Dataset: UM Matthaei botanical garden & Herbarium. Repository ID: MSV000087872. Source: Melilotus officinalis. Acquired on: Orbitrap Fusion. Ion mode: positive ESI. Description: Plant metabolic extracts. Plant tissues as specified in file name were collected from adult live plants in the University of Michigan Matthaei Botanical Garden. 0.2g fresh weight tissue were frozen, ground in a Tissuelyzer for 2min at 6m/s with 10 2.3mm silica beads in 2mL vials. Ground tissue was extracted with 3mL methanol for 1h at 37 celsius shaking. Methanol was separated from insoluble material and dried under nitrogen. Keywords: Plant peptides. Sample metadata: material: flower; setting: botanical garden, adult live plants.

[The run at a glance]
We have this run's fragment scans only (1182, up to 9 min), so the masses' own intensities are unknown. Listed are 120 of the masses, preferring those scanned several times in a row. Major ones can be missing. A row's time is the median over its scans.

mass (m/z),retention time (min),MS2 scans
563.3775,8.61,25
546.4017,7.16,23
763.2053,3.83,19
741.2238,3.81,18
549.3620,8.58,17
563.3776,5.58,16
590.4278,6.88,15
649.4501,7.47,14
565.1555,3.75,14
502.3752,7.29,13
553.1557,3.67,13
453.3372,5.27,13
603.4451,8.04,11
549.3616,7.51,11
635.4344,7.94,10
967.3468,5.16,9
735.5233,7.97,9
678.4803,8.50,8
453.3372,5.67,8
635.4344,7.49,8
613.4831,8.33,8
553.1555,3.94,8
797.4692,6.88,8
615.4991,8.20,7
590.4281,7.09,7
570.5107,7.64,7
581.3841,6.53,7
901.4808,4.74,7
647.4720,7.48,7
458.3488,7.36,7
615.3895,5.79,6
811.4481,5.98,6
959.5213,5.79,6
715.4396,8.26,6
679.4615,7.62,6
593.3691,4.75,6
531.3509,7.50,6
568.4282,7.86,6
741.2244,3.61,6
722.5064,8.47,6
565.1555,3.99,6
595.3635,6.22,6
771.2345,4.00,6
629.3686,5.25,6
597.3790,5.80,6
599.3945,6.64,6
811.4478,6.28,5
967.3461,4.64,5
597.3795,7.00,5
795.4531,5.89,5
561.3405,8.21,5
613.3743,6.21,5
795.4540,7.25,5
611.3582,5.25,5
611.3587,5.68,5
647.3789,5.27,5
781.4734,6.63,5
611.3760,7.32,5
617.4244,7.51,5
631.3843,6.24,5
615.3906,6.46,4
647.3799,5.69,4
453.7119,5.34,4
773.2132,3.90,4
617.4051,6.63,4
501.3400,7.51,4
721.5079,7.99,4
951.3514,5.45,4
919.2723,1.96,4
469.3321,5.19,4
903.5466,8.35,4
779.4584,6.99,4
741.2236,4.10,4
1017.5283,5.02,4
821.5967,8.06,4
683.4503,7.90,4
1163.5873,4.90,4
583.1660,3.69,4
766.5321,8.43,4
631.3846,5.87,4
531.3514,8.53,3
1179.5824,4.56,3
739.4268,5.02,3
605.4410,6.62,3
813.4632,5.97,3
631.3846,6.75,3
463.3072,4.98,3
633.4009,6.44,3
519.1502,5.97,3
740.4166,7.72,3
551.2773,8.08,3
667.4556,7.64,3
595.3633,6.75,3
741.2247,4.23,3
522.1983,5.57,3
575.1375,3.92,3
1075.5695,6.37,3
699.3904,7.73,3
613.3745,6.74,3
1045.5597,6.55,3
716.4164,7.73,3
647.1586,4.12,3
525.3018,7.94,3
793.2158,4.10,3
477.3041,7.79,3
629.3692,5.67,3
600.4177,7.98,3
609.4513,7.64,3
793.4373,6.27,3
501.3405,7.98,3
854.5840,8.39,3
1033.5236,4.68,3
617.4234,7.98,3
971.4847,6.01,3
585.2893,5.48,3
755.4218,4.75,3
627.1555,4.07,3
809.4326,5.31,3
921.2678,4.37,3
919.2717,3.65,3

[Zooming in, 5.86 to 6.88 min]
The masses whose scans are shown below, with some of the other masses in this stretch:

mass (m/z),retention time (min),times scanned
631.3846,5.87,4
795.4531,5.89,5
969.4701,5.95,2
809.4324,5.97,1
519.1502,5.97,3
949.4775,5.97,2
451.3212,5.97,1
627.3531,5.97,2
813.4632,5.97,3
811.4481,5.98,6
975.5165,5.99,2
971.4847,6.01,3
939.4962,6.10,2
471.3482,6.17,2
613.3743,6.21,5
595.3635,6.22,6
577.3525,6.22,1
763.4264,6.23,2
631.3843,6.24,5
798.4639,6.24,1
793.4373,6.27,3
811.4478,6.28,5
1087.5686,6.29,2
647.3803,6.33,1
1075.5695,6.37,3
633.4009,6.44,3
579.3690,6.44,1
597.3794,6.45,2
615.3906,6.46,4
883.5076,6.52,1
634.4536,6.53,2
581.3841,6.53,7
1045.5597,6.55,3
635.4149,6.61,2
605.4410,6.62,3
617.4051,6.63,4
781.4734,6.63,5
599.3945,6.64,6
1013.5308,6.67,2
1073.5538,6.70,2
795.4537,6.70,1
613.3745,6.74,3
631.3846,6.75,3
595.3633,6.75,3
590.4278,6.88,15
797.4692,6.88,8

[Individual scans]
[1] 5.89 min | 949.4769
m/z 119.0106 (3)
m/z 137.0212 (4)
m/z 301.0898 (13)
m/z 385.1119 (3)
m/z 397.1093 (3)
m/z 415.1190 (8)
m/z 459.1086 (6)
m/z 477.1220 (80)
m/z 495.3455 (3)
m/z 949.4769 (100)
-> Likely formula C47H74O18 ([M+Na]+, ion C47H74NaO18+). (p = 0.98).
Fragment ions:
  949.4769 C47H74NaO18+ precursor
  459.1086 C26H19O8+
  415.1190 C25H19O6+
  301.0898 C11H18NaO8+
  137.0212 C5H6NaO3+

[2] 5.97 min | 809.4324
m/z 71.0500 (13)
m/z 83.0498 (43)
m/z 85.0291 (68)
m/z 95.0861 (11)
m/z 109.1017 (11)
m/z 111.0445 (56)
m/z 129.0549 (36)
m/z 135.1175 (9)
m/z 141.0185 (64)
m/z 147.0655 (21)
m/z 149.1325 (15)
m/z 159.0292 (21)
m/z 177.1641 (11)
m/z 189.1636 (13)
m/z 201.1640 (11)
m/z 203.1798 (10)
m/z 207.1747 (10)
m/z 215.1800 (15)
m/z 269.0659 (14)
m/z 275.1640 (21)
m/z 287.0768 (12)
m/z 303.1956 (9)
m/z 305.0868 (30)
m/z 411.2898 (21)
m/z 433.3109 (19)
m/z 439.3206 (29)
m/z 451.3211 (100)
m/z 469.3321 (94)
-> Likely formula C42H64O15 ([M+H]+, ion C42H65O15+). (p = 0.96).
Fragment ions:
  469.3321 C30H45O4+
  451.3211 C30H43O3+
  439.3206 C29H43O3+
  433.3109 C30H41O2+
  411.2898 C27H39O3+
  305.0868 C12H17O9+
  303.1956 C19H27O3+
  287.0768 C12H15O8+
  275.1640 C17H23O3+
  269.0659 C12H13O7+
  215.1800 C16H23+
  207.1747 C14H23O+
  203.1798 C15H23+
  201.1640 C15H21+
  189.1636 C14H21+
  177.1641 C13H21+
  159.0292 C6H7O5+
  149.1325 C11H17+
  147.0655 C6H11O4+
  141.0185 C6H5O4+
  135.1175 C10H15+
  129.0549 C6H9O3+
  111.0445 C6H7O2+
  109.1017 C8H13+
  95.0861 C7H11+
  85.0291 C4H5O2+
  83.0498 C5H7O+
  71.0500 C4H7O+

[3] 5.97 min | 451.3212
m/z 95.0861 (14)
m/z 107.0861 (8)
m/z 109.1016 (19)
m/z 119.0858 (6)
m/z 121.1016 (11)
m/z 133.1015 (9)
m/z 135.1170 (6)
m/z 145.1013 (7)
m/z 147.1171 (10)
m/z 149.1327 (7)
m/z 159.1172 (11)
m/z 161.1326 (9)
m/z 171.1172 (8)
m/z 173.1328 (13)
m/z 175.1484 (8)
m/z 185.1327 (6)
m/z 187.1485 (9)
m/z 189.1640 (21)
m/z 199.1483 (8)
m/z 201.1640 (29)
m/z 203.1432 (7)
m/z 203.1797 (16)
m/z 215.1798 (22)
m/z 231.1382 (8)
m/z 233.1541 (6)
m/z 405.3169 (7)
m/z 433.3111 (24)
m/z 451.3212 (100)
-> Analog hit: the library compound | CC(=CCCC(C)C1CCC2(C)C3=CCC4C(C)(C)C(=O)CCC4(C)C3CCC12C)C(=O)O | [M+H]+ | delta -4.0313 | -H4. (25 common, 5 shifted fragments) Likely C30H42O3, observed as [M+H]+. The scaffold is a hypothesis.
Fragment ions:
  451.3212 C30H43O3+ precursor
  433.3111 C30H41O2+ (H2O lost)
  231.1382 C15H19O2+
  215.1798 C16H23+
  203.1797 C15H23+
  203.1432 C14H19O+
  201.1640 C15H21+
  199.1483 C15H19+
  189.1640 C14H21+
  187.1485 C14H19+
  185.1327 C14H17+
  175.1484 C13H19+
  173.1328 C13H17+
  171.1172 C13H15+
  161.1326 C12H17+
  159.1172 C12H15+
  149.1327 C11H17+
  147.1171 C11H15+
  145.1013 C11H13+
  135.1170 C10H15+
  133.1015 C10H13+
  121.1016 C9H13+
  119.0858 C9H11+
  109.1016 C8H13+
  107.0861 C8H11+
  95.0861 C7H11+

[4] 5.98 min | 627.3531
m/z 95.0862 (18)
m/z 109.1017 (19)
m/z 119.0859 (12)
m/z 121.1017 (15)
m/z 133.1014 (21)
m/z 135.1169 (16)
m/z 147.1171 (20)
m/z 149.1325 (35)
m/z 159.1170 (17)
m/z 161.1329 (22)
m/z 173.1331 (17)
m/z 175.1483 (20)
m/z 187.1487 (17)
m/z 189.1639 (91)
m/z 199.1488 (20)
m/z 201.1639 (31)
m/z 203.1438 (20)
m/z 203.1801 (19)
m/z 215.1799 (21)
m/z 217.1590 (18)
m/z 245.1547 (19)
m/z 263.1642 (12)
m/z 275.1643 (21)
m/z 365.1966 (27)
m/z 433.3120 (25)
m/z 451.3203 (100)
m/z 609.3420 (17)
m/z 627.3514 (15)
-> The ion is C36H51O9+. (p = 0.99).
Fragment ions:
  627.3514 C36H51O9+ precursor
  609.3420 C36H49O8+ (H2O lost)
  451.3203 C30H43O3+
  433.3120 C30H41O2+
  365.1966 C20H29O6+
  275.1643 C17H23O3+
  263.1642 C16H23O3+
  245.1547 C16H21O2+
  217.1590 C15H21O+
  215.1799 C16H23+
  203.1801 C15H23+
  203.1438 C14H19O+
  201.1639 C15H21+
  199.1488 C15H19+
  189.1639 C14H21+
  187.1487 C14H19+
  175.1483 C13H19+
  173.1331 C13H17+
  161.1329 C12H17+
  159.1170 C12H15+
  149.1325 C11H17+
  147.1171 C11H15+
  135.1169 C10H15+
  133.1014 C10H13+
  121.1017 C9H13+
  119.0859 C9H11+
  109.1017 C8H13+
  95.0862 C7H11+

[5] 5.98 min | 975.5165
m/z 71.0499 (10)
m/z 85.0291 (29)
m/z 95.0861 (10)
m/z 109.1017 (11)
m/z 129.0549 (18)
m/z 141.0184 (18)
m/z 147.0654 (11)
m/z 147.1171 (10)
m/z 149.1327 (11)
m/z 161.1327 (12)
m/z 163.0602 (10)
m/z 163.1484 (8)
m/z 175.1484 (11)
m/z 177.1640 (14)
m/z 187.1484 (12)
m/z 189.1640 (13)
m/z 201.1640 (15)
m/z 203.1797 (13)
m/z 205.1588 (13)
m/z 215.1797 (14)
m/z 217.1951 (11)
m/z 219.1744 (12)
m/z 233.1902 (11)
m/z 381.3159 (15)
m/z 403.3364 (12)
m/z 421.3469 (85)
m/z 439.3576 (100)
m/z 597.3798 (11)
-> Likely formula C48H78O20 ([M+H]+, ion C48H79O20+). (p = 0.99).
Fragment ions:
  597.3798 C36H53O7+
  439.3576 C30H47O2+
  421.3469 C30H45O+
  403.3364 C30H43+
  381.3159 C27H41O+
  233.1902 C16H25O+
  219.1744 C15H23O+
  217.1951 C16H25+
  215.1797 C16H23+
  205.1588 C14H21O+
  203.1797 C15H23+
  201.1640 C15H21+
  189.1640 C14H21+
  187.1484 C14H19+
  177.1640 C13H21+
  175.1484 C13H19+
  163.1484 C12H19+
  163.0602 C6H11O5+
  161.1327 C12H17+
  149.1327 C11H17+
  147.1171 C11H15+
  147.0654 C6H11O4+
  141.0184 C6H5O4+
  129.0549 C6H9O3+
  109.1017 C8H13+
  95.0861 C7H11+
  85.0291 C4H5O2+
  71.0499 C4H7O+

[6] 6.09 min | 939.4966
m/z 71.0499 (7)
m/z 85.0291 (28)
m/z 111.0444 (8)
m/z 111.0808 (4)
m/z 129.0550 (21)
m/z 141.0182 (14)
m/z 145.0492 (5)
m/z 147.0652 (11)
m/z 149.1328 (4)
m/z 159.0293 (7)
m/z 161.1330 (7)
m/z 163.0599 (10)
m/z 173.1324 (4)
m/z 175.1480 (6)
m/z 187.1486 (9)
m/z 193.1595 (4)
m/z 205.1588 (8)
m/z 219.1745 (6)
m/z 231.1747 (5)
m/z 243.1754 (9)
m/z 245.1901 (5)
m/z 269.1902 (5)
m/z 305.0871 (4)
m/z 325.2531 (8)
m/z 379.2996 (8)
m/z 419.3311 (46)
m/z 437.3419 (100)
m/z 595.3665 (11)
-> The ion is C48H75O18+. (p = 0.98).
Fragment ions:
  437.3419 C30H45O2+
  419.3311 C30H43O+
  379.2996 C27H39O+
  325.2531 C23H33O+
  305.0871 C12H17O9+
  269.1902 C19H25O+
  245.1901 C17H25O+
  243.1754 C17H23O+
  231.1747 C16H23O+
  219.1745 C15H23O+
  205.1588 C14H21O+
  193.1595 C13H21O+
  187.1486 C14H19+
  175.1480 C13H19+
  173.1324 C13H17+
  163.0599 C6H11O5+
  161.1330 C12H17+
  159.0293 C6H7O5+
  149.1328 C11H17+
  147.0652 C6H11O4+
  145.0492 C6H9O4+
  141.0182 C6H5O4+
  129.0550 C6H9O3+
  111.0444 C6H7O2+
  85.0291 C4H5O2+
  71.0499 C4H7O+

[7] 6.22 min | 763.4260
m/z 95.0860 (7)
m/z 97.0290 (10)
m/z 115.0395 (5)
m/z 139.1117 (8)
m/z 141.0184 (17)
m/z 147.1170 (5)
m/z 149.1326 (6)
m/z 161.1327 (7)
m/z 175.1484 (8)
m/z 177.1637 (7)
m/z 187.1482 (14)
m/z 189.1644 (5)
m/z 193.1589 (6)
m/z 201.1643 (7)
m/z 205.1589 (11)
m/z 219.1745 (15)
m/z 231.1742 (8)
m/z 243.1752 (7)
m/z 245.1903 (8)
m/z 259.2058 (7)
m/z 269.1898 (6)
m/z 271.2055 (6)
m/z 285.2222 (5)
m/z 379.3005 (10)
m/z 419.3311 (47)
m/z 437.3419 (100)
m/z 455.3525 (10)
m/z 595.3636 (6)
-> The ion is C41H63O13+. (p = 0.97).
Fragment ions:
  595.3636 C36H51O7+
  455.3525 C30H47O3+
  437.3419 C30H45O2+
  419.3311 C30H43O+
  379.3005 C27H39O+
  285.2222 C20H29O+
  271.2055 C19H27O+
  269.1898 C19H25O+
  259.2058 C18H27O+
  245.1903 C17H25O+
  243.1752 C17H23O+
  231.1742 C16H23O+
  219.1745 C15H23O+
  205.1589 C14H21O+
  201.1643 C15H21+
  193.1589 C13H21O+
  189.1644 C14H21+
  187.1482 C14H19+
  177.1637 C13H21+
  175.1484 C13H19+
  161.1327 C12H17+
  149.1326 C11H17+
  147.1170 C11H15+
  141.0184 C6H5O4+
  139.1117 C9H15O+
  115.0395 C5H7O3+
  97.0290 C5H5O2+
  95.0860 C7H11+

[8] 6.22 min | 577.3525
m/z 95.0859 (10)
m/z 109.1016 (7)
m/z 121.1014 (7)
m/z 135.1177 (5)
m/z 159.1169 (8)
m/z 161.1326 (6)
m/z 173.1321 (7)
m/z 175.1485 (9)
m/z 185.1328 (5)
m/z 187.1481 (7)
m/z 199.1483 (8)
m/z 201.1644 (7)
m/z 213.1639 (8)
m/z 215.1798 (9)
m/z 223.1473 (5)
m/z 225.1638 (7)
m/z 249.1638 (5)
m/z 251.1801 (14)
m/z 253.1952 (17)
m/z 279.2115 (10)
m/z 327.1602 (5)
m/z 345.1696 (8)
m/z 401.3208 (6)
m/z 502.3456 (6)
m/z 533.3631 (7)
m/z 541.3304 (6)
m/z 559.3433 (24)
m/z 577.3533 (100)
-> Ion formula probably C36H49O6+. (p = 0.65).
Fragment ions:
  577.3533 C36H49O6+ precursor
  559.3433 C36H47O5+ (H2O lost)
  541.3304 C36H45O4+ (2 H2O lost)
  533.3631 C35H49O4+ (CO2 lost)
  502.3456 C34H46O3+•
  401.3208 C30H41+
  345.1696 C20H25O5+
  327.1602 C20H23O4+
  279.2115 C21H27+
  253.1952 C19H25+
  251.1801 C19H23+
  249.1638 C19H21+
  225.1638 C17H21+
  223.1473 C17H19+
  215.1798 C16H23+
  213.1639 C16H21+
  201.1644 C15H21+
  199.1483 C15H19+
  187.1481 C14H19+
  185.1328 C14H17+
  175.1485 C13H19+
  173.1321 C13H17+
  161.1326 C12H17+
  159.1169 C12H15+
  135.1177 C10H15+
  121.1014 C9H13+
  109.1016 C8H13+
  95.0859 C7H11+

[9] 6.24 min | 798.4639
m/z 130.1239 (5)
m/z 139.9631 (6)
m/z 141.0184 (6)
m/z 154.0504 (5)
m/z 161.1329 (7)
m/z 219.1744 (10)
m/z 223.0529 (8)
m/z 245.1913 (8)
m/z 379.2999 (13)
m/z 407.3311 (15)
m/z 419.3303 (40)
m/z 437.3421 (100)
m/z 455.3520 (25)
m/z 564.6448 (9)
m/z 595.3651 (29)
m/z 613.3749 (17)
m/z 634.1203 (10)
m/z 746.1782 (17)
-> Likely formula C41H64O14 ([M+NH4]+, ion C41H68NO14+). (p = 0.82).
Fragment ions:
  455.3520 C30H47O3+
  437.3421 C30H45O2+
  419.3303 C30H43O+
  407.3311 C29H43O+
  379.2999 C27H39O+
  245.1913 C17H25O+
  219.1744 C15H23O+
  161.1329 C12H17+
  154.0504 C7H8NO3+
  141.0184 C6H5O4+

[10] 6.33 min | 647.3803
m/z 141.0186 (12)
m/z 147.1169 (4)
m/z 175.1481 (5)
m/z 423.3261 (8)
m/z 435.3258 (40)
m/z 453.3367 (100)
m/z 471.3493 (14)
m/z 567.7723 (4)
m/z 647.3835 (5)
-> Tentatively CC1(C(=O)O)CCC2(C)CCC3(C)C(=CC(=O)C4C5(C)CCC(OC6OC(C(=O)O)C(O)C(O)C6O)C(C)(C)C5CCC43C)C2C1 or a related isomer (C36H54O10, [M+H]+). (p = 0.66).
Fragment ions:
  647.3835 C36H55O10+ precursor
  471.3493 C30H47O4+
  453.3367 C30H45O3+
  435.3258 C30H43O2+
  423.3261 C29H43O2+
  175.1481 C13H19+
  141.0186 C6H5O4+
Structure candidates for C36H54O10 [M+H]+, most likely first:
  0.34 CC1(C(=O)O)CCC2(C)CCC3(C)C(=CC(=O)C4C5(C)CCC(OC6OC(C(=O)O)C(O)C(O)C6O)C(C)(C)C5CCC43C)C2C1
  0.66 none of these

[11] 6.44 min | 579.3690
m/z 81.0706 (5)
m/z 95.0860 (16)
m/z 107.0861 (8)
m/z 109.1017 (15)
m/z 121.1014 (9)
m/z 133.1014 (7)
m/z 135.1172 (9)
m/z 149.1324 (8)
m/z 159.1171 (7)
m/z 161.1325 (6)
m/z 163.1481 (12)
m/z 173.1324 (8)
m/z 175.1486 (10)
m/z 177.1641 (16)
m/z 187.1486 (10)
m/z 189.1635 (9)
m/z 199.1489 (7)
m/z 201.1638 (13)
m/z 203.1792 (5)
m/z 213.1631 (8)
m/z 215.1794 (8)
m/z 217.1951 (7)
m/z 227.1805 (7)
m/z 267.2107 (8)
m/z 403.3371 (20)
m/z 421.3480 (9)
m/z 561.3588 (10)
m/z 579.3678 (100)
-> Ion formula probably C36H51O6+. (p = 0.72).
Fragment ions:
  579.3678 C36H51O6+ precursor
  561.3588 C36H49O5+ (H2O lost)
  421.3480 C30H45O+
  403.3371 C30H43+
  267.2107 C20H27+
  227.1805 C17H23+
  217.1951 C16H25+
  215.1794 C16H23+
  213.1631 C16H21+
  203.1792 C15H23+
  201.1638 C15H21+
  199.1489 C15H19+
  189.1635 C14H21+
  187.1486 C14H19+
  177.1641 C13H21+
  175.1486 C13H19+
  173.1324 C13H17+
  163.1481 C12H19+
  161.1325 C12H17+
  159.1171 C12H15+
  149.1324 C11H17+
  135.1172 C10H15+
  133.1014 C10H13+
  121.1014 C9H13+
  109.1017 C8H13+
  107.0861 C8H11+
  95.0860 C7H11+
  81.0706 C6H9+

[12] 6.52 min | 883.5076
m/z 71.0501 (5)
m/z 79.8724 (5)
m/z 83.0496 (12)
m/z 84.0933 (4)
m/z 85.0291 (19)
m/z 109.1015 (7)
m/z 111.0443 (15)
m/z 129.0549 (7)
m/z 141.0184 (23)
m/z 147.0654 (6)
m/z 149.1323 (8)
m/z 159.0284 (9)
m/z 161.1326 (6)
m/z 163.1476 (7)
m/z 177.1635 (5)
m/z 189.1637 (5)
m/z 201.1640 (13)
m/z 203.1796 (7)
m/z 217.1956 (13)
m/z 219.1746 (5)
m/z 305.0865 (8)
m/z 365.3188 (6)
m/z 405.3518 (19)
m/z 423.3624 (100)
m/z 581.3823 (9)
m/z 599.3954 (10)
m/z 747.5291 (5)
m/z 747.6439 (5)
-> Likely formula C46H74O16 ([M+H]+, ion C46H75O16+). (p = 0.90).
Fragment ions:
  599.3954 C36H55O7+
  581.3823 C36H53O6+
  423.3624 C30H47O+
  405.3518 C30H45+
  365.3188 C27H41+
  305.0865 C12H17O9+
  219.1746 C15H23O+
  217.1956 C16H25+
  203.1796 C15H23+
  201.1640 C15H21+
  189.1637 C14H21+
  177.1635 C13H21+
  163.1476 C12H19+
  161.1326 C12H17+
  159.0284 C6H7O5+
  149.1323 C11H17+
  147.0654 C6H11O4+
  141.0184 C6H5O4+
  129.0549 C6H9O3+
  111.0443 C6H7O2+
  109.1015 C8H13+
  85.0291 C4H5O2+
  83.0496 C5H7O+
  71.0501 C4H7O+

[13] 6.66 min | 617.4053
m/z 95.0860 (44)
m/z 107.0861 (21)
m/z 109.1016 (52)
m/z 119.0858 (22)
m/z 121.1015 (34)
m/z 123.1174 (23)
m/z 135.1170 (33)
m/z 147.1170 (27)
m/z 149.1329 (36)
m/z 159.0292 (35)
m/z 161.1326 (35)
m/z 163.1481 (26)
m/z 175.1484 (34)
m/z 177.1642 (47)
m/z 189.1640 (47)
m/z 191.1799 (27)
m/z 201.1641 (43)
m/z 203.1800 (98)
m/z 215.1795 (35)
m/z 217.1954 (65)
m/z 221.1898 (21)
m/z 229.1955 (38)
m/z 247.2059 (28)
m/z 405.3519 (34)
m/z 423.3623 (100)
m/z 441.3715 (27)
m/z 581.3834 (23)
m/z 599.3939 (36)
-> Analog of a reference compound (CC(=O)OCC1(C)C(OC(C)=O)CCC2(C)CC3CCC4C(=CC(=O)C5C(C)(C)C(OC(C)=O)CCC45C)CC3(C)CC21); mass difference +18.0106, +H2O. (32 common, 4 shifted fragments) That gives C36H57O8+. Most simply water added: a hydrated form, or a less dehydrated ion of the same compound, position undetermined. The link is tentative.
Fragment ions:
  599.3939 C36H55O7+ (H2O lost)
  581.3834 C36H53O6+ (2 H2O lost)
  441.3715 C30H49O2+
  423.3623 C30H47O+
  405.3519 C30H45+
  247.2059 C17H27O+
  229.1955 C17H25+
  221.1898 C15H25O+
  217.1954 C16H25+
  215.1795 C16H23+
  203.1800 C15H23+
  201.1641 C15H21+
  191.1799 C14H23+
  189.1640 C14H21+
  177.1642 C13H21+
  175.1484 C13H19+
  163.1481 C12H19+
  161.1326 C12H17+
  159.0292 C6H7O5+
  149.1329 C11H17+
  147.1170 C11H15+
  135.1170 C10H15+
  123.1174 C9H15+
  121.1015 C9H13+
  119.0858 C9H11+
  109.1016 C8H13+
  107.0861 C8H11+
  95.0860 C7H11+

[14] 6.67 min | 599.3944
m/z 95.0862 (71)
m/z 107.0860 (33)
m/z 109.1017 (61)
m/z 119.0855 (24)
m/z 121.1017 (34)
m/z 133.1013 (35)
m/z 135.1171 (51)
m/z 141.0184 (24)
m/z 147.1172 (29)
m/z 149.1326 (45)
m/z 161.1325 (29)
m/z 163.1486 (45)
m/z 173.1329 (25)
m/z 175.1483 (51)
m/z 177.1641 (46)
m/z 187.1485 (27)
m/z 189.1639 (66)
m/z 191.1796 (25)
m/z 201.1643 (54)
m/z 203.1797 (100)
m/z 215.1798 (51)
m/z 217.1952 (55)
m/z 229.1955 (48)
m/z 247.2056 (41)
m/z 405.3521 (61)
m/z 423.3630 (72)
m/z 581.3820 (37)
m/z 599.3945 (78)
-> The ion is C36H55O7+. (p = 1.00).
Fragment ions:
  599.3945 C36H55O7+ precursor
  581.3820 C36H53O6+ (H2O lost)
  423.3630 C30H47O+
  405.3521 C30H45+
  247.2056 C17H27O+
  229.1955 C17H25+
  217.1952 C16H25+
  215.1798 C16H23+
  203.1797 C15H23+
  201.1643 C15H21+
  191.1796 C14H23+
  189.1639 C14H21+
  187.1485 C14H19+
  177.1641 C13H21+
  175.1483 C13H19+
  173.1329 C13H17+
  163.1486 C12H19+
  161.1325 C12H17+
  149.1326 C11H17+
  147.1172 C11H15+
  141.0184 C6H5O4+
  135.1171 C10H15+
  133.1013 C10H13+
  121.1017 C9H13+
  119.0855 C9H11+
  109.1017 C8H13+
  107.0860 C8H11+
  95.0862 C7H11+

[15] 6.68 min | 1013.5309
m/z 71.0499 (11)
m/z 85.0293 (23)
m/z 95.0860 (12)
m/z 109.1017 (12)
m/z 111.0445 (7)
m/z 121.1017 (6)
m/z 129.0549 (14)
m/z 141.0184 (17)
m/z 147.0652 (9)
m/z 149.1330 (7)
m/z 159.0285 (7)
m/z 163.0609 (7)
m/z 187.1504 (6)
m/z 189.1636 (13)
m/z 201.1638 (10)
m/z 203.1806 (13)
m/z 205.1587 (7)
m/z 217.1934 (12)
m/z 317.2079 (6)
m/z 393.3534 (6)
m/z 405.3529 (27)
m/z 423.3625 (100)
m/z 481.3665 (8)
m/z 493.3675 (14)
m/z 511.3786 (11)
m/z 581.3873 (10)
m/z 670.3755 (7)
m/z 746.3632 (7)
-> The ion is C51H81O20+. (p = 0.93).
Fragment ions:
  511.3786 C33H51O4+
  493.3675 C33H49O3+
  481.3665 C32H49O3+
  423.3625 C30H47O+
  405.3529 C30H45+
  393.3534 C29H45+
  205.1587 C14H21O+
  203.1806 C15H23+
  201.1638 C15H21+
  189.1636 C14H21+
  163.0609 C6H11O5+
  159.0285 C6H7O5+
  149.1330 C11H17+
  147.0652 C6H11O4+
  141.0184 C6H5O4+
  129.0549 C6H9O3+
  121.1017 C9H13+
  111.0445 C6H7O2+
  109.1017 C8H13+
  95.0860 C7H11+
  85.0293 C4H5O2+
  71.0499 C4H7O+
Structure candidates for C51H80O20 [M+H]+, most likely first:
  0.19 CC1OC(OC2C(OC3C(OC4CCC5(C)C(CCC6(C)C5CC=C5C7CC(C)(C)CC(OC=CC(=O)O)C7(C)CCC56C)C4(C)CO)OC(C(=O)O)C(O)C3O)OC(CO)C(O)C2O)C(O)C(O)C1O
  0.81 none of these

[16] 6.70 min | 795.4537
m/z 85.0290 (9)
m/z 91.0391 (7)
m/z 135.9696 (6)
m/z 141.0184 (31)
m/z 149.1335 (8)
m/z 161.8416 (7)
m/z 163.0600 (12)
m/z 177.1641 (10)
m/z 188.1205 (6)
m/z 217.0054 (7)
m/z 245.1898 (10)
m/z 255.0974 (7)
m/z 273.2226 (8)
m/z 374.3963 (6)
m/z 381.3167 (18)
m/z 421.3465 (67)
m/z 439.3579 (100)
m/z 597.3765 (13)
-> The ion is C42H67O14+. (p = 0.99).
Fragment ions:
  597.3765 C36H53O7+
  439.3579 C30H47O2+
  421.3465 C30H45O+
  381.3167 C27H41O+
  273.2226 C19H29O+
  245.1898 C17H25O+
  177.1641 C13H21+
  163.0600 C6H11O5+
  149.1335 C11H17+
  141.0184 C6H5O4+
  91.0391 C3H7O3+
  85.0290 C4H5O2+

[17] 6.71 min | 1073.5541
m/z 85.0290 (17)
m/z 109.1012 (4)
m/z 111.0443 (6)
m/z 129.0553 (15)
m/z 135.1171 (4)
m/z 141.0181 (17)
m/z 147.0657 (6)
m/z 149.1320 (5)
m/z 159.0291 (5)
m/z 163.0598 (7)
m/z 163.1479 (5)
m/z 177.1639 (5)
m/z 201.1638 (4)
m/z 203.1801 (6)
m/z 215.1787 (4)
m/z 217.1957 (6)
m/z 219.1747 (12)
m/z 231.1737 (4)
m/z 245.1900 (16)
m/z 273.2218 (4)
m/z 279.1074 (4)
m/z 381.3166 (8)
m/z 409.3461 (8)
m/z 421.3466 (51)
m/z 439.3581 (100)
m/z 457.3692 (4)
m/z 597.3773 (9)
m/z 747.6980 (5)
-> Likely formula C53H84O22 ([M+H]+, ion C53H85O22+). (p = 0.91).
Fragment ions:
  597.3773 C36H53O7+
  439.3581 C30H47O2+
  421.3466 C30H45O+
  409.3461 C29H45O+
  381.3166 C27H41O+
  273.2218 C19H29O+
  245.1900 C17H25O+
  219.1747 C15H23O+
  217.1957 C16H25+
  215.1787 C16H23+
  203.1801 C15H23+
  201.1638 C15H21+
  177.1639 C13H21+
  163.1479 C12H19+
  163.0598 C6H11O5+
  159.0291 C6H7O5+
  149.1320 C11H17+
  147.0657 C6H11O4+
  141.0181 C6H5O4+
  135.1171 C10H15+
  129.0553 C6H9O3+
  111.0443 C6H7O2+
  85.0290 C4H5O2+

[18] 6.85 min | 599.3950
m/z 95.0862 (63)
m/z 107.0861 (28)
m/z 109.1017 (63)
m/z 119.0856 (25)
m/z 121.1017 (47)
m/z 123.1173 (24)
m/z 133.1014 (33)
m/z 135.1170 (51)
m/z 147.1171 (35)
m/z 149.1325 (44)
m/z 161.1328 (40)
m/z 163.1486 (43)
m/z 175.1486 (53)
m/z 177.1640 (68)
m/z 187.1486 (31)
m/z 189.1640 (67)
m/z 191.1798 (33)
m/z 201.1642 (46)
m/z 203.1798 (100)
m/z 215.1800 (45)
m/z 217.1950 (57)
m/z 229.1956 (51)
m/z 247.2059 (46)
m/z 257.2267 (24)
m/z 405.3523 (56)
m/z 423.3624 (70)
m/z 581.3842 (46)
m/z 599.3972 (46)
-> The ion is C36H55O7+. (p = 1.00).
Fragment ions:
  599.3972 C36H55O7+ precursor
  581.3842 C36H53O6+ (H2O lost)
  423.3624 C30H47O+
  405.3523 C30H45+
  257.2267 C19H29+
  247.2059 C17H27O+
  229.1956 C17H25+
  217.1950 C16H25+
  215.1800 C16H23+
  203.1798 C15H23+
  201.1642 C15H21+
  191.1798 C14H23+
  189.1640 C14H21+
  187.1486 C14H19+
  177.1640 C13H21+
  175.1486 C13H19+
  163.1486 C12H19+
  161.1328 C12H17+
  149.1325 C11H17+
  147.1171 C11H15+
  135.1170 C10H15+
  133.1014 C10H13+
  123.1173 C9H15+
  121.1017 C9H13+
  119.0856 C9H11+
  109.1017 C8H13+
  107.0861 C8H11+
  95.0862 C7H11+

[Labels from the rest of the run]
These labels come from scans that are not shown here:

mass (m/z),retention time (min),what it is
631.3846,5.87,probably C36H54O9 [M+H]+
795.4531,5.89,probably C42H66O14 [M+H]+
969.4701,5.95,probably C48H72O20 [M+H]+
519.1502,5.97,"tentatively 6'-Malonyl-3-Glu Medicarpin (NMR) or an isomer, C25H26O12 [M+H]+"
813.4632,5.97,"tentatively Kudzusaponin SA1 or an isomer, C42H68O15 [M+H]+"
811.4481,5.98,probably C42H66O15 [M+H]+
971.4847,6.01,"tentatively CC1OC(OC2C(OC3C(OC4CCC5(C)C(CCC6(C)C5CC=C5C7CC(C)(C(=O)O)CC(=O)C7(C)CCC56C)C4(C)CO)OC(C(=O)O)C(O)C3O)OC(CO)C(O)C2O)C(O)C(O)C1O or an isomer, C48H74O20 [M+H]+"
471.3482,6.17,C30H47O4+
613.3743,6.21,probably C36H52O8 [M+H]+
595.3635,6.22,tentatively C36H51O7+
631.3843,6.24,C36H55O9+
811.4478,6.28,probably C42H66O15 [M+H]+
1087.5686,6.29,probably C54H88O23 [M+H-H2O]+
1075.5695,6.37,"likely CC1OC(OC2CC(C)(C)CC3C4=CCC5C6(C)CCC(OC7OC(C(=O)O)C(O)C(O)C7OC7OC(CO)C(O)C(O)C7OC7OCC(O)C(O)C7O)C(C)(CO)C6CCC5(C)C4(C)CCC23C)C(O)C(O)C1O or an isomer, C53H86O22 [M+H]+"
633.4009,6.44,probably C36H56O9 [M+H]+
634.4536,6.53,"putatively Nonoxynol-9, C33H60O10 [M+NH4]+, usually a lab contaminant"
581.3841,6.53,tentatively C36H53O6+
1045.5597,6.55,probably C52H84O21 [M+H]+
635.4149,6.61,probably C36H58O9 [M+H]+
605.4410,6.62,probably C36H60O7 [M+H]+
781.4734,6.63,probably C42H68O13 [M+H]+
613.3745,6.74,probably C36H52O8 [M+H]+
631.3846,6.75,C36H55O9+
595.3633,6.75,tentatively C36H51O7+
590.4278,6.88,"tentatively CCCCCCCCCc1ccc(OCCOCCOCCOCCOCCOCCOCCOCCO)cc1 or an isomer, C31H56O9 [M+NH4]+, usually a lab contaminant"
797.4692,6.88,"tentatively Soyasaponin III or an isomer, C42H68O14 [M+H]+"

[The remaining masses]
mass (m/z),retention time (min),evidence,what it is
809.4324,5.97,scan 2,probably C42H64O15 [M+H]+
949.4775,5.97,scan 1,probably C47H74O18 [M+Na]+
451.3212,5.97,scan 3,probably C30H42O3 [M+H]+
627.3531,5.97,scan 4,C36H51O9+
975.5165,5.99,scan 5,probably C48H78O20 [M+H]+
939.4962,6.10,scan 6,C48H75O18+
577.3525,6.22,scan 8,tentatively C36H49O6+
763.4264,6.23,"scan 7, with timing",probably [M+H-H2O]+ of the molecule that gives 798.4639 (C41H64O14)
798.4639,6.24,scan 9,probably C41H64O14 [M+NH4]+
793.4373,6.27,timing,probably [M+H-H2O]+ of the molecule that gives 811.4478 (C42H66O15)
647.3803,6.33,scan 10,"tentatively CC1(C(=O)O)CCC2(C)CCC3(C)C(=CC(=O)C4C5(C)CCC(OC6OC(C(=O)O)C(O)C(O)C6O)C(C)(C)C5CCC43C)C2C1 or an isomer, C36H54O10 [M+H]+"
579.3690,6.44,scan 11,tentatively C36H51O6+
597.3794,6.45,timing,probably [M+H-2H2O]+ of the molecule that gives 633.4009 (C36H56O9)
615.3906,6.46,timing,probably [M+H-H2O]+ of the molecule that gives 633.4009 (C36H56O9)
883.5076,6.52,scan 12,probably C46H74O16 [M+H]+
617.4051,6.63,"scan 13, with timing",probably [M+H-H2O]+ of the molecule that gives 635.4149 (C36H58O9)
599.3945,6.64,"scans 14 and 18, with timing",probably [M+H-2H2O]+ of the molecule that gives 635.4149 (C36H58O9)
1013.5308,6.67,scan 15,C51H81O20+
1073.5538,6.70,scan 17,probably C53H84O22 [M+H]+
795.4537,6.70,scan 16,C42H67O14+

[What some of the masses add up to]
- At 6.24 min, 2 masses probably come from one molecule, C41H64O14: 798.4639 [M+NH4]+ and 763.4264 [M+H-H2O]+.
- At 6.28 min, 2 masses probably come from one molecule, C42H66O15: 811.4478 [M+H]+ and 793.4373 [M+H-H2O]+.
- At 6.44 min, 3 masses probably come from one molecule, C36H56O9: 633.4009 [M+H]+, 615.3906 [M+H-H2O]+ and 597.3794 [M+H-2H2O]+.
- At 6.61 min, 3 masses probably come from one molecule, C36H58O9: 635.4149 [M+H]+, 617.4051 [M+H-H2O]+ and 599.3945 [M+H-2H2O]+.